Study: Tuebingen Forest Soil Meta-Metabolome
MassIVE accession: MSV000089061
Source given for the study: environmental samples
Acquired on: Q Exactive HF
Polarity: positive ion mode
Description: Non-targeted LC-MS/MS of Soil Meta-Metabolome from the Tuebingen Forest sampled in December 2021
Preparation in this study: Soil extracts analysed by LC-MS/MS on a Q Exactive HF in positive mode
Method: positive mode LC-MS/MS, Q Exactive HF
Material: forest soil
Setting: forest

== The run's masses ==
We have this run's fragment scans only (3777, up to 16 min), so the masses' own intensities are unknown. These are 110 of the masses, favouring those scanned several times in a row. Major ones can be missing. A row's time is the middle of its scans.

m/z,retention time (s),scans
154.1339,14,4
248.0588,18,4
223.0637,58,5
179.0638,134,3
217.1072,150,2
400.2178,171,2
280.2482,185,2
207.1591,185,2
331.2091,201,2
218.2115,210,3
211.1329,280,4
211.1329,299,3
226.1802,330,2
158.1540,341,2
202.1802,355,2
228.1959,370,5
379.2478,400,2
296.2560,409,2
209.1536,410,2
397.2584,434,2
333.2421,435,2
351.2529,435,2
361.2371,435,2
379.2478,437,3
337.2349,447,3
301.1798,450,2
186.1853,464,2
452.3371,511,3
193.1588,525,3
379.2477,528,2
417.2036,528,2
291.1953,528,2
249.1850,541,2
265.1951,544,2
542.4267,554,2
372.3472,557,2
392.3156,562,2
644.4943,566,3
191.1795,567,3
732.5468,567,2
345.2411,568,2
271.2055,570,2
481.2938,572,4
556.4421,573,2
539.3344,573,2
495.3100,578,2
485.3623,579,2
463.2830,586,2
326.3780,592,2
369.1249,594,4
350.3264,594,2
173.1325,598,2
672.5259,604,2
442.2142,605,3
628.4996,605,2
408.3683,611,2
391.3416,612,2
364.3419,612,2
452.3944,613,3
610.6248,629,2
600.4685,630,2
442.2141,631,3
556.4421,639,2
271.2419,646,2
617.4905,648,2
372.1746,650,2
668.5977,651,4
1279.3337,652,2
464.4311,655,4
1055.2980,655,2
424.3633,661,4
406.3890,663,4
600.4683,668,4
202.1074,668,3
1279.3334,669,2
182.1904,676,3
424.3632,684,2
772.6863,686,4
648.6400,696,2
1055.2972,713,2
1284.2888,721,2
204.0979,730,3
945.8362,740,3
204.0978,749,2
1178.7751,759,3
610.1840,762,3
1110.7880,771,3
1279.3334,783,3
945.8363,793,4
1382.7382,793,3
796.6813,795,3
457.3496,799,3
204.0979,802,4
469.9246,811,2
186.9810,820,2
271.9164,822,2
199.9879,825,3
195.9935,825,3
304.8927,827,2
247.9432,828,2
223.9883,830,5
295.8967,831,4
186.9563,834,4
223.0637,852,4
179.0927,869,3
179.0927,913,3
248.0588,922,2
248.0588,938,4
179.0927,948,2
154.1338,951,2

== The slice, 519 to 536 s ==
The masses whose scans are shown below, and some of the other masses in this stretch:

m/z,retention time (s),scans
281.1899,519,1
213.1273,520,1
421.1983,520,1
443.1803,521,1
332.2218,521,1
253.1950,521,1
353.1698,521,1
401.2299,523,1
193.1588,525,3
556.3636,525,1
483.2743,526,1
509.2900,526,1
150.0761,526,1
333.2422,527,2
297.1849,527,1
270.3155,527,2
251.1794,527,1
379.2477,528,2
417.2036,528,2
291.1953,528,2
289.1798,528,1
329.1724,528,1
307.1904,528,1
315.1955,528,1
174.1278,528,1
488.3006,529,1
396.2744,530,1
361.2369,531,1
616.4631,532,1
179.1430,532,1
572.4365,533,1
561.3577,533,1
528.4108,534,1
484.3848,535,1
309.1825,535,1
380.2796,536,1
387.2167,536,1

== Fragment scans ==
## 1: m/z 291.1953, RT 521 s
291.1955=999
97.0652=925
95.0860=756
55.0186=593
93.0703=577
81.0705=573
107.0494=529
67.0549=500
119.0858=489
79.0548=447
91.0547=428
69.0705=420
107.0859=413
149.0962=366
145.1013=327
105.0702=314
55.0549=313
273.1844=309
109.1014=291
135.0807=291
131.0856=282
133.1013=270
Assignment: Composition C18H27O3+; not identified further. (p = 1.00).
Annotated peaks:
  m/z 55.0186 C3H3O+
  m/z 55.0549 C4H7+
  m/z 67.0549 C5H7+
  m/z 69.0705 C5H9+
  m/z 79.0548 C6H7+
  m/z 81.0705 C6H9+
  m/z 91.0547 C7H7+
  m/z 93.0703 C7H9+
  m/z 95.0860 C7H11+
  m/z 97.0652 C6H9O+
  m/z 105.0702 C8H9+
  m/z 107.0494 C7H7O+
  m/z 107.0859 C8H11+
  m/z 109.1014 C8H13+
  m/z 119.0858 C9H11+
  m/z 131.0856 C10H11+
  m/z 133.1013 C10H13+
  m/z 135.0807 C9H11O+
  m/z 145.1013 C11H13+
  m/z 149.0962 C10H13O+
  m/z 291.1955 C18H27O3+ (precursor)

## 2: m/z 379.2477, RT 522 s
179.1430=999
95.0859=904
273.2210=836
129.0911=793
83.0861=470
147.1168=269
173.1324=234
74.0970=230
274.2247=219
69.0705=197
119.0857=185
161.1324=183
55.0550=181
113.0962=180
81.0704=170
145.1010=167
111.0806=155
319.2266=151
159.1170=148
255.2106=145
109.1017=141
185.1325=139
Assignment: C22H35O5+; most likely C22H34O5 as [M+H]+. No structure assigned. (p = 0.83).
Annotated peaks:
  m/z 55.0550 C4H7+
  m/z 69.0705 C5H9+
  m/z 81.0704 C6H9+
  m/z 83.0861 C6H11+
  m/z 95.0859 C7H11+
  m/z 109.1017 C8H13+
  m/z 111.0806 C7H11O+
  m/z 113.0962 C7H13O+
  m/z 119.0857 C9H11+
  m/z 129.0911 C7H13O2+
  m/z 145.1010 C11H13+
  m/z 147.1168 C11H15+
  m/z 159.1170 C12H15+
  m/z 161.1324 C12H17+
  m/z 173.1324 C13H17+
  m/z 179.1430 C12H19O+
  m/z 185.1325 C14H17+
  m/z 255.2106 C19H27+
  m/z 273.2210 C19H29O+
  m/z 319.2266 C20H31O3+

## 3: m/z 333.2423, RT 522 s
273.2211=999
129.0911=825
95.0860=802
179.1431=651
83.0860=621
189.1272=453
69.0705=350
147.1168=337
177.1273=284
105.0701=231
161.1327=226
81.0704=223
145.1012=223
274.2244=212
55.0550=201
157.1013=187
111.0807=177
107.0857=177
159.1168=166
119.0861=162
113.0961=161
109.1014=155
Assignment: Composition C21H33O3+; not identified further. (p = 1.00).
Annotated peaks:
  m/z 55.0550 C4H7+
  m/z 69.0705 C5H9+
  m/z 81.0704 C6H9+
  m/z 83.0860 C6H11+
  m/z 95.0860 C7H11+
  m/z 105.0701 C8H9+
  m/z 107.0857 C8H11+
  m/z 109.1014 C8H13+
  m/z 111.0807 C7H11O+
  m/z 113.0961 C7H13O+
  m/z 119.0861 C9H11+
  m/z 129.0911 C7H13O2+
  m/z 145.1012 C11H13+
  m/z 147.1168 C11H15+
  m/z 157.1013 C12H13+
  m/z 159.1168 C12H15+
  m/z 161.1327 C12H17+
  m/z 177.1273 C12H17O+
  m/z 179.1431 C12H19O+
  m/z 189.1272 C13H17O+
  m/z 273.2211 C19H29O+

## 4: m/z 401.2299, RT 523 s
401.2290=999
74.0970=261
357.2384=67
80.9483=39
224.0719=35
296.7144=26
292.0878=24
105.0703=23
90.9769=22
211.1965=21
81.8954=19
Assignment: Appears at about the same time as scan 2, and the two masses fit one molecule, C22H34O5, as [M+H]+ there and [M+Na]+ here. So this ion is probably C22H34NaO5+.

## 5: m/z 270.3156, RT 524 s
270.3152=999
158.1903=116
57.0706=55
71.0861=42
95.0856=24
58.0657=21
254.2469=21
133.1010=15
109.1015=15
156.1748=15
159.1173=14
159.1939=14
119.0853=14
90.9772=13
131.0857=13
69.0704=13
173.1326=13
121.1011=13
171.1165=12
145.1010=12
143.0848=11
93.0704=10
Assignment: Composition C18H40N+; not identified further. (p = 0.98).
Annotated peaks:
  m/z 57.0706 C4H9+
  m/z 58.0657 C3H8N+
  m/z 69.0704 C5H9+
  m/z 71.0861 C5H11+
  m/z 156.1748 C10H22N+
  m/z 158.1903 C10H24N+
  m/z 270.3152 C18H40N+ (precursor)

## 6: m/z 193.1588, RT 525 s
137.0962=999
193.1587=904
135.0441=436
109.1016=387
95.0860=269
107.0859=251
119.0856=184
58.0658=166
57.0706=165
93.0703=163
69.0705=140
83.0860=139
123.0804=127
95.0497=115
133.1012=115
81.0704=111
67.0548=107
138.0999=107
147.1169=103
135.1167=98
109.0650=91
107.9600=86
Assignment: C13H21O+; most likely C13H20O as [M+H]+. No structure assigned. (p = 0.80).
Annotated peaks:
  m/z 57.0706 C4H9+
  m/z 67.0548 C5H7+
  m/z 69.0705 C5H9+
  m/z 81.0704 C6H9+
  m/z 83.0860 C6H11+
  m/z 93.0703 C7H9+
  m/z 95.0497 C6H7O+
  m/z 95.0860 C7H11+
  m/z 107.0859 C8H11+
  m/z 109.0650 C7H9O+
  m/z 109.1016 C8H13+
  m/z 119.0856 C9H11+
  m/z 123.0804 C8H11O+
  m/z 133.1012 C10H13+
  m/z 135.1167 C10H15+
  m/z 137.0962 C9H13O+
  m/z 147.1169 C11H15+
  m/z 193.1587 C13H21O+ (precursor)

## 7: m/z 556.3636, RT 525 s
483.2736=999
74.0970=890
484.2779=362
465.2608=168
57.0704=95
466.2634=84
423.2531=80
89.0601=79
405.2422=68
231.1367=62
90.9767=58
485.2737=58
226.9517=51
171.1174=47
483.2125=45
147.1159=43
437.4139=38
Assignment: Small ions: 89.0601 C4H9O2+, 74.0970 C4H12N+, 57.0704 C4H9+.

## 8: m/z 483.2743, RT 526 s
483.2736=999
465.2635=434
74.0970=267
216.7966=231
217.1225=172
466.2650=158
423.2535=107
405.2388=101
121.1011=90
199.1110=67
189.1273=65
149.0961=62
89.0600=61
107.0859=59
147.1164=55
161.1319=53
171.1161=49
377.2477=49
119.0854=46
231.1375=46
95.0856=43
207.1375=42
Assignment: Neutral losses: C2H4O2 to 423.2535. Small ions: 149.0961 C10H13O+, 121.1011 C9H13+, 119.0854 C9H11+, 107.0859 C8H11+, 95.0856 C7H11+, 89.0600 C4H9O2+, 74.0970 C4H12N+.

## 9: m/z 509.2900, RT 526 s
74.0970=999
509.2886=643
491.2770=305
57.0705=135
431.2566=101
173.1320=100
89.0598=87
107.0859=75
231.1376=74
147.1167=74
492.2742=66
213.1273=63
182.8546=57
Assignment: Small ions: 147.1167 C11H15+, 107.0859 C8H11+, 89.0598 C4H9O2+, 74.0970 C4H12N+.

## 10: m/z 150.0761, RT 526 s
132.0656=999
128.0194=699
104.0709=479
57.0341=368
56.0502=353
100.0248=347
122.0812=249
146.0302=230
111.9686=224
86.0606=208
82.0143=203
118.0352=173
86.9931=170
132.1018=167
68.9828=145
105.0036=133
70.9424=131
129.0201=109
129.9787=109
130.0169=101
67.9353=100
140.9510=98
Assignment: C5H12NO4+; most likely C5H11NO4 as [M+H]+. No structure assigned. (p = 0.93).
Annotated peaks:
  m/z 56.0502 C3H6N+
  m/z 57.0341 C3H5O+
  m/z 86.0606 C4H8NO+
  m/z 104.0709 C4H10NO2+
  m/z 122.0812 C4H12NO3+
  m/z 132.0656 C5H10NO3+

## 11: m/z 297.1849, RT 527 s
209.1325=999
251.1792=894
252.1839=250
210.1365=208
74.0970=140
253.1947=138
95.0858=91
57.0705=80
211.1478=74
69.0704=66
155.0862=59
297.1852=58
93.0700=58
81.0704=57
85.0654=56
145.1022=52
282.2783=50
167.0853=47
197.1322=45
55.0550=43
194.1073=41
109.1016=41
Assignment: Composition C20H25O2+; not identified further. (p = 1.00).
Annotated peaks:
  m/z 55.0550 C4H7+
  m/z 57.0705 C4H9+
  m/z 69.0704 C5H9+
  m/z 81.0704 C6H9+
  m/z 85.0654 C5H9O+
  m/z 93.0700 C7H9+
  m/z 95.0858 C7H11+
  m/z 109.1016 C8H13+
  m/z 145.1022 C11H13+
  m/z 155.0862 C12H11+
  m/z 167.0853 C13H11+
  m/z 197.1322 C15H17+
  m/z 209.1325 C16H17+
  m/z 211.1478 C16H19+
  m/z 251.1792 C19H23+
  m/z 253.1947 C19H25+
  m/z 297.1852 C20H25O2+ (precursor)

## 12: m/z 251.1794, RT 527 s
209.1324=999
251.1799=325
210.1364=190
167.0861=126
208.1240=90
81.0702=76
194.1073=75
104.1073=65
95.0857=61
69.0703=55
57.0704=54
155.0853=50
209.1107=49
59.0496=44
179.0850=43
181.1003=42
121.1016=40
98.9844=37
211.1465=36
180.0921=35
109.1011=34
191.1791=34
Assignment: Composition C19H23+; not identified further. (p = 1.00).
Annotated peaks:
  m/z 57.0704 C4H9+
  m/z 69.0703 C5H9+
  m/z 81.0702 C6H9+
  m/z 95.0857 C7H11+
  m/z 155.0853 C12H11+
  m/z 167.0861 C13H11+
  m/z 179.0850 C14H11+
  m/z 209.1324 C16H17+
  m/z 251.1799 C19H23+ (precursor)

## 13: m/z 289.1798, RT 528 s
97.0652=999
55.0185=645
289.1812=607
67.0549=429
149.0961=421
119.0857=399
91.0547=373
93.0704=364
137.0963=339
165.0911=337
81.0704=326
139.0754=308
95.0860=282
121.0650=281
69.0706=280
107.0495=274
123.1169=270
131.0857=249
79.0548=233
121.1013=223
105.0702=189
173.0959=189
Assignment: Composition C18H25O3+; not identified further. (p = 0.99).
Annotated peaks:
  m/z 55.0185 C3H3O+
  m/z 67.0549 C5H7+
  m/z 69.0706 C5H9+
  m/z 79.0548 C6H7+
  m/z 81.0704 C6H9+
  m/z 91.0547 C7H7+
  m/z 93.0704 C7H9+
  m/z 95.0860 C7H11+
  m/z 97.0652 C6H9O+
  m/z 105.0702 C8H9+
  m/z 107.0495 C7H7O+
  m/z 119.0857 C9H11+
  m/z 121.0650 C8H9O+
  m/z 121.1013 C9H13+
  m/z 123.1169 C9H15+
  m/z 131.0857 C10H11+
  m/z 137.0963 C9H13O+
  m/z 139.0754 C8H11O2+
  m/z 149.0961 C10H13O+
  m/z 165.0911 C10H13O2+
  m/z 173.0959 C12H13O+
  m/z 289.1812 C18H25O3+ (precursor)

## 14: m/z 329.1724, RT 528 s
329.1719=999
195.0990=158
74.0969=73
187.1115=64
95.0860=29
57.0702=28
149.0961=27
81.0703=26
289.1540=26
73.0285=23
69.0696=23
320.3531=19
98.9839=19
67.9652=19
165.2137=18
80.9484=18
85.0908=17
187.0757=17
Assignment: Best ion formula, uncertain: C18H26NaO4+. (p = 0.81).
Annotated peaks:
  m/z 57.0702 C4H9+
  m/z 69.0696 C5H9+
  m/z 73.0285 C3H5O2+
  m/z 81.0703 C6H9+
  m/z 95.0860 C7H11+
  m/z 149.0961 C10H13O+
  m/z 187.0757 C12H11O2+
  m/z 187.1115 C13H15O+
  m/z 195.0990 C9H16NaO3+
  m/z 329.1719 C18H26NaO4+ (precursor)

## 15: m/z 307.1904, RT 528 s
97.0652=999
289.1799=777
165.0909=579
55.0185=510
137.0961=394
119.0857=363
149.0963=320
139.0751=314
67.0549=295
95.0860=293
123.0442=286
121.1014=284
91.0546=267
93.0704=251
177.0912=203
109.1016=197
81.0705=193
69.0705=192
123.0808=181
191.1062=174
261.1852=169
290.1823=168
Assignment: Composition C18H27O4+; not identified further. (p = 0.99).
Annotated peaks:
  m/z 55.0185 C3H3O+
  m/z 67.0549 C5H7+
  m/z 69.0705 C5H9+
  m/z 81.0705 C6H9+
  m/z 91.0546 C7H7+
  m/z 93.0704 C7H9+
  m/z 95.0860 C7H11+
  m/z 97.0652 C6H9O+
  m/z 109.1016 C8H13+
  m/z 119.0857 C9H11+
  m/z 121.1014 C9H13+
  m/z 123.0442 C7H7O2+
  m/z 123.0808 C8H11O+
  m/z 137.0961 C9H13O+
  m/z 139.0751 C8H11O2+
  m/z 149.0963 C10H13O+
  m/z 165.0909 C10H13O2+
  m/z 177.0912 C11H13O2+
  m/z 191.1062 C12H15O2+
  m/z 261.1852 C17H25O2+
  m/z 289.1799 C18H25O3+

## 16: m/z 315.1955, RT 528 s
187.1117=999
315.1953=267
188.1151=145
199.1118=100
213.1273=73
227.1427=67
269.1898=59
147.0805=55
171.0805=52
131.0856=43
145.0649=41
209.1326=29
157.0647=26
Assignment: Neutral formula C20H26O3 ([M+H]+); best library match 1,4a-dimethyl-9-oxo-7-propan-2-yl-3,4,10,10a-tetrahydro-2H-phenanthrene-1-carboxylic acid, SMILES CC(C)c1ccc2c(c1)C(=O)CC1C(C)(C(=O)O)CCCC21C. A positional isomer or stereoisomer could give the same spectrum.
Annotated peaks:
  m/z 131.0856 C10H11+
  m/z 145.0649 C10H9O+
  m/z 147.0805 C10H11O+
  m/z 157.0647 C11H9O+
  m/z 171.0805 C12H11O+
  m/z 187.1117 C13H15O+
  m/z 199.1118 C14H15O+
  m/z 209.1326 C16H17+
  m/z 213.1273 C15H17O+
  m/z 227.1427 C16H19O+
  m/z 269.1898 C19H25O+
  m/z 315.1953 C20H27O3+ (precursor)

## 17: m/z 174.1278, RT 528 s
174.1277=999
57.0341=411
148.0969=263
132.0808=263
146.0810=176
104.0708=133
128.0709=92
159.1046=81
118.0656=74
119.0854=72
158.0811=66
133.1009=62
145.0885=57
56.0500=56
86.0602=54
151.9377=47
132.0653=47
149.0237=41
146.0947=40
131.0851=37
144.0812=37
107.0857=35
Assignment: Best ion formula, uncertain: C12H16N+.

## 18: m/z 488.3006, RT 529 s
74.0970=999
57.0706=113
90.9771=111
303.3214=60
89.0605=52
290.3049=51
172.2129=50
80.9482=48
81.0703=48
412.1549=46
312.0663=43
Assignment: Best ion formula, uncertain: C28H42NO6+. (p = 0.64).
Annotated peaks:
  m/z 57.0706 C4H9+
  m/z 74.0970 C4H12N+
  m/z 81.0703 C6H9+

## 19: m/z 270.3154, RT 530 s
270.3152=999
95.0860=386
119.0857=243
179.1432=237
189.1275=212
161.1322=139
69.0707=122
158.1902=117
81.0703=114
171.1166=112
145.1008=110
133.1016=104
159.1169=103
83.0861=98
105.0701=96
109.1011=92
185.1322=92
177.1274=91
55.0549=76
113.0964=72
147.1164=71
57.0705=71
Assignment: Best ion formula, uncertain: C18H40N+.

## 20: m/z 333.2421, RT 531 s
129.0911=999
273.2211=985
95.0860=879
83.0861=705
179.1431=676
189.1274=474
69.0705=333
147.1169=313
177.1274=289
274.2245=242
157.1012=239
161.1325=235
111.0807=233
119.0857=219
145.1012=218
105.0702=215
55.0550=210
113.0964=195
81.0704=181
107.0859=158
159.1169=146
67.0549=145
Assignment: Composition C21H33O3+; not identified further. (p = 1.00).
Annotated peaks:
  m/z 55.0550 C4H7+
  m/z 67.0549 C5H7+
  m/z 69.0705 C5H9+
  m/z 81.0704 C6H9+
  m/z 83.0861 C6H11+
  m/z 95.0860 C7H11+
  m/z 105.0702 C8H9+
  m/z 107.0859 C8H11+
  m/z 111.0807 C7H11O+
  m/z 113.0964 C7H13O+
  m/z 119.0857 C9H11+
  m/z 129.0911 C7H13O2+
  m/z 145.1012 C11H13+
  m/z 147.1169 C11H15+
  m/z 157.1012 C12H13+
  m/z 159.1169 C12H15+
  m/z 161.1325 C12H17+
  m/z 177.1274 C12H17O+
  m/z 179.1431 C12H19O+
  m/z 189.1274 C13H17O+
  m/z 273.2211 C19H29O+

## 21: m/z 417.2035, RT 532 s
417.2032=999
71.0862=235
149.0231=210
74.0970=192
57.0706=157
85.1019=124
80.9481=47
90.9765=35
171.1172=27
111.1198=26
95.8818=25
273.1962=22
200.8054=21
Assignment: Appears at about the same time as scan 2, and the two masses fit one molecule, C22H34O5, as [M+H]+ there and [M+K]+ here. That would make the ion C22H34KO5+.
Annotated peaks:
  m/z 57.0706 C4H9+
  m/z 71.0862 C5H11+
  m/z 85.1019 C6H13+
  m/z 149.0231 C8H5O3+
  m/z 171.1172 C13H15+
  m/z 417.2032 C22H34KO5+ (precursor)

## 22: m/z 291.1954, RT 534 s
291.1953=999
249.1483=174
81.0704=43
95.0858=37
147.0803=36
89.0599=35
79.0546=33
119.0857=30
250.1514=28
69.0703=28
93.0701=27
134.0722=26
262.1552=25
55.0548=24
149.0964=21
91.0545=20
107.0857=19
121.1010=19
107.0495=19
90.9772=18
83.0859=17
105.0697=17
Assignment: Composition C18H27O3+; not identified further. (p = 0.99).
Annotated peaks:
  m/z 55.0548 C4H7+
  m/z 69.0703 C5H9+
  m/z 79.0546 C6H7+
  m/z 81.0704 C6H9+
  m/z 83.0859 C6H11+
  m/z 91.0545 C7H7+
  m/z 93.0701 C7H9+
  m/z 95.0858 C7H11+
  m/z 105.0697 C8H9+
  m/z 107.0495 C7H7O+
  m/z 107.0857 C8H11+
  m/z 119.0857 C9H11+
  m/z 121.1010 C9H13+
  m/z 134.0722 C9H10O+•
  m/z 147.0803 C10H11O+
  m/z 149.0964 C10H13O+
  m/z 249.1483 C15H21O3+
  m/z 291.1953 C18H27O3+ (precursor)

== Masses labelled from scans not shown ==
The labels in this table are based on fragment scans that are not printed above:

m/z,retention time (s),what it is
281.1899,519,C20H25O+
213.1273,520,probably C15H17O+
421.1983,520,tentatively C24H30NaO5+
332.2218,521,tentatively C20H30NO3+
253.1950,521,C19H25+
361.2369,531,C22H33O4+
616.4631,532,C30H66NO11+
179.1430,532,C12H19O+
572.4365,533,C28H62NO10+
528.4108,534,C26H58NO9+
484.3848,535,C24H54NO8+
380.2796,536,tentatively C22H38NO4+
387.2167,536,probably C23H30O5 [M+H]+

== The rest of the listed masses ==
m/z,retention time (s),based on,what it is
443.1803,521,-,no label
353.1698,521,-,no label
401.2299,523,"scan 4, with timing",probably [M+Na]+ of the molecule that gives 379.2477 (C22H34O5)
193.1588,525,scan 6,probably C13H20O [M+H]+
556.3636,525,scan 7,no label
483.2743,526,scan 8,no label
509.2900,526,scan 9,no label
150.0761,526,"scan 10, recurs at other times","probably C5H11NO4 [M+H]+ (perhaps background, or a peak's tail)"
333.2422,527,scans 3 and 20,C21H33O3+
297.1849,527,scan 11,C20H25O2+
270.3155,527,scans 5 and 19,C18H40N+
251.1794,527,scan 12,C19H23+
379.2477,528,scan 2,probably C22H34O5 [M+H]+
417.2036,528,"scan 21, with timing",probably [M+K]+ of the molecule that gives 379.2477 (C22H34O5)
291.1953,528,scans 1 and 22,C18H27O3+
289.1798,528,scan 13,C18H25O3+
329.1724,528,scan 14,tentatively C18H26NaO4+
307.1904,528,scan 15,C18H27O4+
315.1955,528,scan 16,"putatively 1,4a-dimethyl-9-oxo-7-propan-2-yl-3,4,10,10a-tetrahydro-2H-phenanthrene-1-carboxylic acid, C20H26O3 [M+H]+"
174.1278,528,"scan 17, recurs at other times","tentatively C12H16N+ (perhaps background, or a peak's tail)"
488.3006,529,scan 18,tentatively C28H42NO6+
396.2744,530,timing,probably [M+NH4]+ of the molecule that gives 379.2477 (C22H34O5)
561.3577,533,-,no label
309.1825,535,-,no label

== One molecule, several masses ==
- At 528 s, 4 masses probably come from one molecule, C22H34O5: 379.2477 [M+H]+, 401.2299 [M+Na]+, 396.2744 [M+NH4]+ and 417.2036 [M+K]+.